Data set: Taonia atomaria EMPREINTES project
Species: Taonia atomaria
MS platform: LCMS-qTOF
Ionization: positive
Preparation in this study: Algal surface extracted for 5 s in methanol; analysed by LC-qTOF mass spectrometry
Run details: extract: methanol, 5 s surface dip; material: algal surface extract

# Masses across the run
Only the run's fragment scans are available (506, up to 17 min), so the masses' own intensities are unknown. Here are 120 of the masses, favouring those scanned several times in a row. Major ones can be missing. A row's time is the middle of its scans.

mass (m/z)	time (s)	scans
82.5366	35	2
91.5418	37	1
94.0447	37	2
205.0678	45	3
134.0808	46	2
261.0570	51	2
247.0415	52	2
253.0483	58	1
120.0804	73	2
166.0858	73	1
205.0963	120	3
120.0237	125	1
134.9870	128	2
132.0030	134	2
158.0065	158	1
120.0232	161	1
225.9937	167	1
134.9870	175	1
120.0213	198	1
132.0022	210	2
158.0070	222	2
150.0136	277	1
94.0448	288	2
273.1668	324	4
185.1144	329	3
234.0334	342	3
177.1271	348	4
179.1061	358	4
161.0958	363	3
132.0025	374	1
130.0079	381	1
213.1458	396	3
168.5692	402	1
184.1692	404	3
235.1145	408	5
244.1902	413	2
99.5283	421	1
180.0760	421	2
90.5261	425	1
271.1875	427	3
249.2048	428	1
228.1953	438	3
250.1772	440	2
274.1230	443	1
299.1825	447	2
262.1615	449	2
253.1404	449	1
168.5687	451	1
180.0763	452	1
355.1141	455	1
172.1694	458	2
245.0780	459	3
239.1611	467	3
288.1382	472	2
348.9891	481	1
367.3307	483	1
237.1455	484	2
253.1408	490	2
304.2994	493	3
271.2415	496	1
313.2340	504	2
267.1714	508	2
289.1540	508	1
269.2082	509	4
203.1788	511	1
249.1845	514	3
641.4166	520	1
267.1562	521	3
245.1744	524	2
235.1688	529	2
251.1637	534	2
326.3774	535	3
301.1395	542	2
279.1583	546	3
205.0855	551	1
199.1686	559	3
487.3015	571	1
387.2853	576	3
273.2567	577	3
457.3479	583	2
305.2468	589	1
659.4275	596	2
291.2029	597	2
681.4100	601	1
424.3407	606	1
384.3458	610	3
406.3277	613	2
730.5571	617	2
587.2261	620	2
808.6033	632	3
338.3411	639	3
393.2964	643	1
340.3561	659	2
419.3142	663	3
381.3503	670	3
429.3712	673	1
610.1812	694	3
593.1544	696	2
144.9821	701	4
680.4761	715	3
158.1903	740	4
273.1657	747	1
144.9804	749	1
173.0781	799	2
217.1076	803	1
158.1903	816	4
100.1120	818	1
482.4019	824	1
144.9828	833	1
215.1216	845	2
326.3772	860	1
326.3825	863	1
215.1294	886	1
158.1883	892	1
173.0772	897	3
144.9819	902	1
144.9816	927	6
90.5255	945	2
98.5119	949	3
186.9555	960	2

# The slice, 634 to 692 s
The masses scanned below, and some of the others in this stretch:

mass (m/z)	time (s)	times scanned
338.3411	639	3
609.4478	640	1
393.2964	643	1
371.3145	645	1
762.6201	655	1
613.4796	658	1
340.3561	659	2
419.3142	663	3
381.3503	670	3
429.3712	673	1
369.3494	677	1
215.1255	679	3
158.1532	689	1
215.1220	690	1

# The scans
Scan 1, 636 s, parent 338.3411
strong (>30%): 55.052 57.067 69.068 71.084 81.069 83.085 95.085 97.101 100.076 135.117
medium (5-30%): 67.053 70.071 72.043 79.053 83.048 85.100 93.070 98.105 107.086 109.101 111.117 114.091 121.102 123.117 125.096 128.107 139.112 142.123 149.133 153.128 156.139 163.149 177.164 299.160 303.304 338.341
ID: Ion C22H44NO+, likely [M+H]+ of C22H43NO; structure open. (p = 0.91).
Peaks: 81.069 C6H9+; 83.048 C5H7O+; 83.085 C6H11+; 85.100 C6H13+; 93.070 C7H9+; 95.085 C7H11+; 97.101 C7H13+; 100.076 C5H10NO+; 107.086 C8H11+; 109.101 C8H13+; 111.117 C8H15+; 114.091 C6H12NO+; 121.102 C9H13+; 123.117 C9H15+; 125.096 C8H13O+; 128.107 C7H14NO+; 135.117 C10H15+; 139.112 C9H15O+; 142.123 C8H16NO+; 149.133 C11H17+; 153.128 C10H17O+; 156.139 C9H18NO+; 163.149 C12H19+; 177.164 C13H21+; 303.304 C22H39+ (H2O + NH3 lost); 338.341 precursor

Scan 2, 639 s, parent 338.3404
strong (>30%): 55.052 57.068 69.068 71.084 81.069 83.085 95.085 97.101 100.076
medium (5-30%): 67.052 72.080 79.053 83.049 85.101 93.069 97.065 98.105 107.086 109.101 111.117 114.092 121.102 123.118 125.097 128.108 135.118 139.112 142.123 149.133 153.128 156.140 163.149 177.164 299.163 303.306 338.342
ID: Ion C22H44NO+, likely [M+H]+ of C22H43NO; structure open. (p = 0.92). Class: Fatty Acyls.
Peaks: 72.080 C4H10N+; 79.053 C6H7+; 81.069 C6H9+; 83.049 C5H7O+; 83.085 C6H11+; 85.101 C6H13+; 93.069 C7H9+; 95.085 C7H11+; 97.065 C6H9O+; 97.101 C7H13+; 100.076 C5H10NO+; 107.086 C8H11+; 109.101 C8H13+; 111.117 C8H15+; 114.092 C6H12NO+; 121.102 C9H13+; 123.118 C9H15+; 125.097 C8H13O+; 128.108 C7H14NO+; 135.118 C10H15+; 139.112 C9H15O+; 142.123 C8H16NO+; 149.133 C11H17+; 153.128 C10H17O+; 156.140 C9H18NO+; 163.149 C12H19+; 177.164 C13H21+; 303.306 C22H39+ (H2O + NH3 lost); 338.342 precursor

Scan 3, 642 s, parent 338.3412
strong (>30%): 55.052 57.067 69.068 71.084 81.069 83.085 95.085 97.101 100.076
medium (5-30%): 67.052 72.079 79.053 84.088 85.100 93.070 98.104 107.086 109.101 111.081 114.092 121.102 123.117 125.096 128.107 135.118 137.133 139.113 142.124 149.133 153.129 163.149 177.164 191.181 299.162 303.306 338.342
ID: Composition C22H44NO+; not identified further. (p = 1.00).
Peaks: 79.053 C6H7+; 81.069 C6H9+; 83.085 C6H11+; 85.100 C6H13+; 93.070 C7H9+; 95.085 C7H11+; 97.101 C7H13+; 100.076 C5H10NO+; 107.086 C8H11+; 109.101 C8H13+; 111.081 C7H11O+; 114.092 C6H12NO+; 121.102 C9H13+; 123.117 C9H15+; 125.096 C8H13O+; 128.107 C7H14NO+; 135.118 C10H15+; 137.133 C10H17+; 139.113 C9H15O+; 142.124 C8H16NO+; 149.133 C11H17+; 163.149 C12H19+; 177.164 C13H21+; 303.306 C22H39+ (H2O + NH3 lost); 338.342 precursor

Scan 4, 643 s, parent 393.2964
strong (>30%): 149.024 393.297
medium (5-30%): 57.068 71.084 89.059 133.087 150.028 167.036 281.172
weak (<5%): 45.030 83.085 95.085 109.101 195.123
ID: Ion C22H42NaO4+, likely [M+Na]+ of C22H42O4; structure open.

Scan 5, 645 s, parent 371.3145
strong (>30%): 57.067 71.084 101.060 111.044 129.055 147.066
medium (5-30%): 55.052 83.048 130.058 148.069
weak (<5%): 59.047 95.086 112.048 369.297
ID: Appears at about the same time as scan 4, and the two masses fit one molecule, C22H42O4, as [M+Na]+ there and [M+H]+ here. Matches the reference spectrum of Di(2-ethylhexyl) adipate. Formula C22H42O4, ion [M+H]+, structure CCCCC(CC)COC(=O)CCCCC(=O)OCC(CC)CCCC.
Peaks: 83.048 C5H7O+; 101.060 C5H9O2+; 111.044 C6H7O2+; 129.055 C6H9O3+; 147.066 C6H11O4+

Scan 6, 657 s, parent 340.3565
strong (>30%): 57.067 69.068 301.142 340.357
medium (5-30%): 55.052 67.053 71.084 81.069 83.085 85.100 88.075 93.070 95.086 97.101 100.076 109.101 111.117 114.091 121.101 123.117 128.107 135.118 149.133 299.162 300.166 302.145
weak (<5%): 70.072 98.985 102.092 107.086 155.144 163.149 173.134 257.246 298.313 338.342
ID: Ion C22H46NO+, likely [M+H]+ of C22H45NO; structure open. This scan alone may not settle the call. (p = 0.74).
Peaks: 81.069 C6H9+; 83.085 C6H11+; 85.100 C6H13+; 88.075 C4H10NO+; 93.070 C7H9+; 95.086 C7H11+; 97.101 C7H13+; 100.076 C5H10NO+; 102.092 C5H12NO+; 107.086 C8H11+; 109.101 C8H13+; 111.117 C8H15+; 114.091 C6H12NO+; 121.101 C9H13+; 123.117 C9H15+; 128.107 C7H14NO+; 135.118 C10H15+; 149.133 C11H17+; 155.144 C10H19O+; 163.149 C12H19+; 298.313 C19H40NO+ (C3H6 lost); 340.357 precursor

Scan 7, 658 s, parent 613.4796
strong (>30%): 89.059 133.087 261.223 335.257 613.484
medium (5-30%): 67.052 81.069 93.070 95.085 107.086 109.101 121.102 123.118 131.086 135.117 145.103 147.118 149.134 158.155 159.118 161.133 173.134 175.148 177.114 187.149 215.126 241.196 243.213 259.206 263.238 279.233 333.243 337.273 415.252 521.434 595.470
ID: Ion C39H65O5+, likely [M+H]+ of C39H64O5; structure open. (p = 0.99).
Peaks: 81.069 C6H9+; 93.070 C7H9+; 95.085 C7H11+; 107.086 C8H11+; 109.101 C8H13+; 121.102 C9H13+; 123.118 C9H15+; 131.086 C10H11+; 135.117 C10H15+; 147.118 C11H15+; 159.118 C12H15+; 161.133 C12H17+; 173.134 C13H17+; 175.148 C13H19+; 187.149 C14H19+; 215.126 C11H19O4+; 241.196 C18H25+; 259.206 C18H27O+; 261.223 C18H29O+; 263.238 C18H31O+; 279.233 C18H31O2+; 333.243 C21H33O3+; 335.257 C21H35O3+; 337.273 C21H37O3+; 521.434 C36H57O2+ (C3H8O3 lost); 595.470 C39H63O4+ (H2O lost); 613.484 precursor

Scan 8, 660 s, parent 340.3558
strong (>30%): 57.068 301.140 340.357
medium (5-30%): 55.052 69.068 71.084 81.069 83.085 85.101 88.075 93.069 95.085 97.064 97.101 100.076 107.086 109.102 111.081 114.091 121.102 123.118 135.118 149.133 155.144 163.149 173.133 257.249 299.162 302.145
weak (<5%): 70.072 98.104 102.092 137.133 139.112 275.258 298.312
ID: Tentative composition C22H46NO+. This scan alone may not settle the call.

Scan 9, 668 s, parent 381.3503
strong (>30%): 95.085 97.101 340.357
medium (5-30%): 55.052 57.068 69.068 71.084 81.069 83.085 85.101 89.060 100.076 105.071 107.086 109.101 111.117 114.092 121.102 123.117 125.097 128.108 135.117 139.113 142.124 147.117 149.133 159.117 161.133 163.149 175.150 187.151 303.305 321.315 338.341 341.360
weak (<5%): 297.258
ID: Tentative composition C28H45+. The call may need more than this one scan. (p = 0.55).
Peaks: 71.084 C5H11+; 81.069 C6H9+; 83.085 C6H11+; 85.101 C6H13+; 95.085 C7H11+; 97.101 C7H13+; 105.071 C8H9+; 107.086 C8H11+; 109.101 C8H13+; 111.117 C8H15+; 121.102 C9H13+; 123.117 C9H15+; 135.117 C10H15+; 147.117 C11H15+; 149.133 C11H17+; 159.117 C12H15+; 161.133 C12H17+; 163.149 C12H19+; 297.258 C22H33+ (C6H12 lost); 303.305 C22H39+ (C6H6 lost)

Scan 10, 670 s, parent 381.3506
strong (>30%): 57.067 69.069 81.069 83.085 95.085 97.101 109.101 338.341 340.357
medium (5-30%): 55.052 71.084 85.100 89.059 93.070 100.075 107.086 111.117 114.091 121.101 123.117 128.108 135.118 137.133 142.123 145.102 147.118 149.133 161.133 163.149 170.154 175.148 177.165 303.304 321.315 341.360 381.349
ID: Losses from the precursor: C6H6 to 303.304. By mass alone: 163.149 C12H19+, 161.133 C12H17+, 149.133 C11H17+, 145.102 C11H13+, 137.133 C10H17+, 135.118 C10H15+, 128.108 C7H14NO+, 123.117 C9H15+, 121.101 C9H13+, 111.117 C8H15+, 109.101 C8H13+, 107.086 C8H11+, 97.101 C7H13+, 93.070 C7H9+, 89.059 C4H9O2+, 85.100 C6H13+, 83.085 C6H11+. No confident formula. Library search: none.

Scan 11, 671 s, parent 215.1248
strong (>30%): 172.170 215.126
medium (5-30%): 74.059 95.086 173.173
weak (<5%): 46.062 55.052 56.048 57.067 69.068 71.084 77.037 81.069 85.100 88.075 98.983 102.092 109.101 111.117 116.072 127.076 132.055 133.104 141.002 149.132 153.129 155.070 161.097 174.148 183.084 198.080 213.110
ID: Losses from the precursor: C6H10O4 to 69.068. By mass alone: 85.100 C6H13+. No confident formula. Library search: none.

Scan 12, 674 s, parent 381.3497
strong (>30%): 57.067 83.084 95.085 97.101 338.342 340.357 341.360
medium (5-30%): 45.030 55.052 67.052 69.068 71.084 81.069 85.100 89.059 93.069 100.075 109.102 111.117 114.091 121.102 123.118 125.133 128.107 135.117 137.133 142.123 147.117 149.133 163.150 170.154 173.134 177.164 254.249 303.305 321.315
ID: Losses from the precursor: C6H6 to 303.305. By mass alone: 149.133 C11H17+, 147.117 C11H15+, 137.133 C10H17+, 135.117 C10H15+, 125.133 C9H17+, 123.118 C9H15+, 121.102 C9H13+, 111.117 C8H15+, 109.102 C8H13+, 97.101 C7H13+, 89.059 C4H9O2+, 85.100 C6H13+, 83.084 C6H11+. No confident formula. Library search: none.

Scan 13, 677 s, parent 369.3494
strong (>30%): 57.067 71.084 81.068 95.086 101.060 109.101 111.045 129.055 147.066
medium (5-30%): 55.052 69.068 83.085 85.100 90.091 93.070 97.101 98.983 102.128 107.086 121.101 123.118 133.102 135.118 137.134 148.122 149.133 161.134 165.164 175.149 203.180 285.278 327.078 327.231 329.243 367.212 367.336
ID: By mass alone: 165.164 C12H21+, 149.133 C11H17+, 135.118 C10H15+, 133.102 C10H13+, 123.118 C9H15+, 121.101 C9H13+, 109.101 C8H13+, 107.086 C8H11+, 102.128 C6H16N+, 97.101 C7H13+, 95.086 C7H11+, 93.070 C7H9+, 90.091 C4H12NO+, 85.100 C6H13+, 83.085 C6H11+. No confident formula. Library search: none.

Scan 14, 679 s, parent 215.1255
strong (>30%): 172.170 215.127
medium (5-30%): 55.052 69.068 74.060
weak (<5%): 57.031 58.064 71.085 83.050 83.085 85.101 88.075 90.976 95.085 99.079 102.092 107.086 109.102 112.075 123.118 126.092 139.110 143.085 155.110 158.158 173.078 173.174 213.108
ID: Losses from the precursor: C6H10O4 to 69.068. By mass alone: 95.085 C7H11+, 83.085 C6H11+. No confident formula. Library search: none.

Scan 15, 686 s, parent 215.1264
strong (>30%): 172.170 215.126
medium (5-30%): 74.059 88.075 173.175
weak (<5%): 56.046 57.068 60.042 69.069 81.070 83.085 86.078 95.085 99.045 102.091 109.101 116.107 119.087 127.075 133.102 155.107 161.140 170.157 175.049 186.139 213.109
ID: Tentative composition C11H19O4+. The call may need more than this one scan.

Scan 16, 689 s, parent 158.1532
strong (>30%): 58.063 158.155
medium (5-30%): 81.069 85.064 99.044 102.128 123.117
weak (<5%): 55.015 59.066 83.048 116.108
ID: Composition C9H20NO+; not identified further. This scan alone may not settle the call. Much of the strong signal is not assigned to this ion.

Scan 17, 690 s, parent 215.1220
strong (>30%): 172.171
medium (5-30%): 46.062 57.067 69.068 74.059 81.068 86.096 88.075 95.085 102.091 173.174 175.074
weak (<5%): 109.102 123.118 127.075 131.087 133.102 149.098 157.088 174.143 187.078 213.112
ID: By mass alone: 95.085 C7H11+, 88.075 C4H10NO+, 86.096 C5H12N+, 74.059 C3H8NO+. No confident formula. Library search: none.

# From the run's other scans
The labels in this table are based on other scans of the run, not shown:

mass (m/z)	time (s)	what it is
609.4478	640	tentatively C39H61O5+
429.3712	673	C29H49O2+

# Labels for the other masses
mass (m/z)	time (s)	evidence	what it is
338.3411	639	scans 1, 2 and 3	probably C22H43NO [M+H]+
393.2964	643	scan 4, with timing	probably [M+Na]+ of the molecule that gives 371.3145 (putatively Di(2-ethylhexyl) adipate), usually a lab contaminant
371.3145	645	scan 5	putatively Di(2-ethylhexyl) adipate, C22H42O4 [M+H]+, usually a lab contaminant
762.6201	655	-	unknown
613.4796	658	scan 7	probably C39H64O5 [M+H]+
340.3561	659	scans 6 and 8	probably C22H45NO [M+H]+
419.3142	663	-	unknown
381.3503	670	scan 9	tentatively C28H45+
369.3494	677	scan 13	unknown
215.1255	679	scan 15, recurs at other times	tentatively C11H19O4+ (perhaps background, or a peak's tail)
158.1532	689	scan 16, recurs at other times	probably C9H20NO+ (the spectrum may be mixed) (perhaps background, or a peak's tail)
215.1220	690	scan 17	unknown

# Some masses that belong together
- At 645 s, 2 masses probably come from one molecule, putatively Di(2-ethylhexyl) adipate (C22H42O4), usually a lab contaminant: 371.3145 [M+H]+ and 393.2964 [M+Na]+.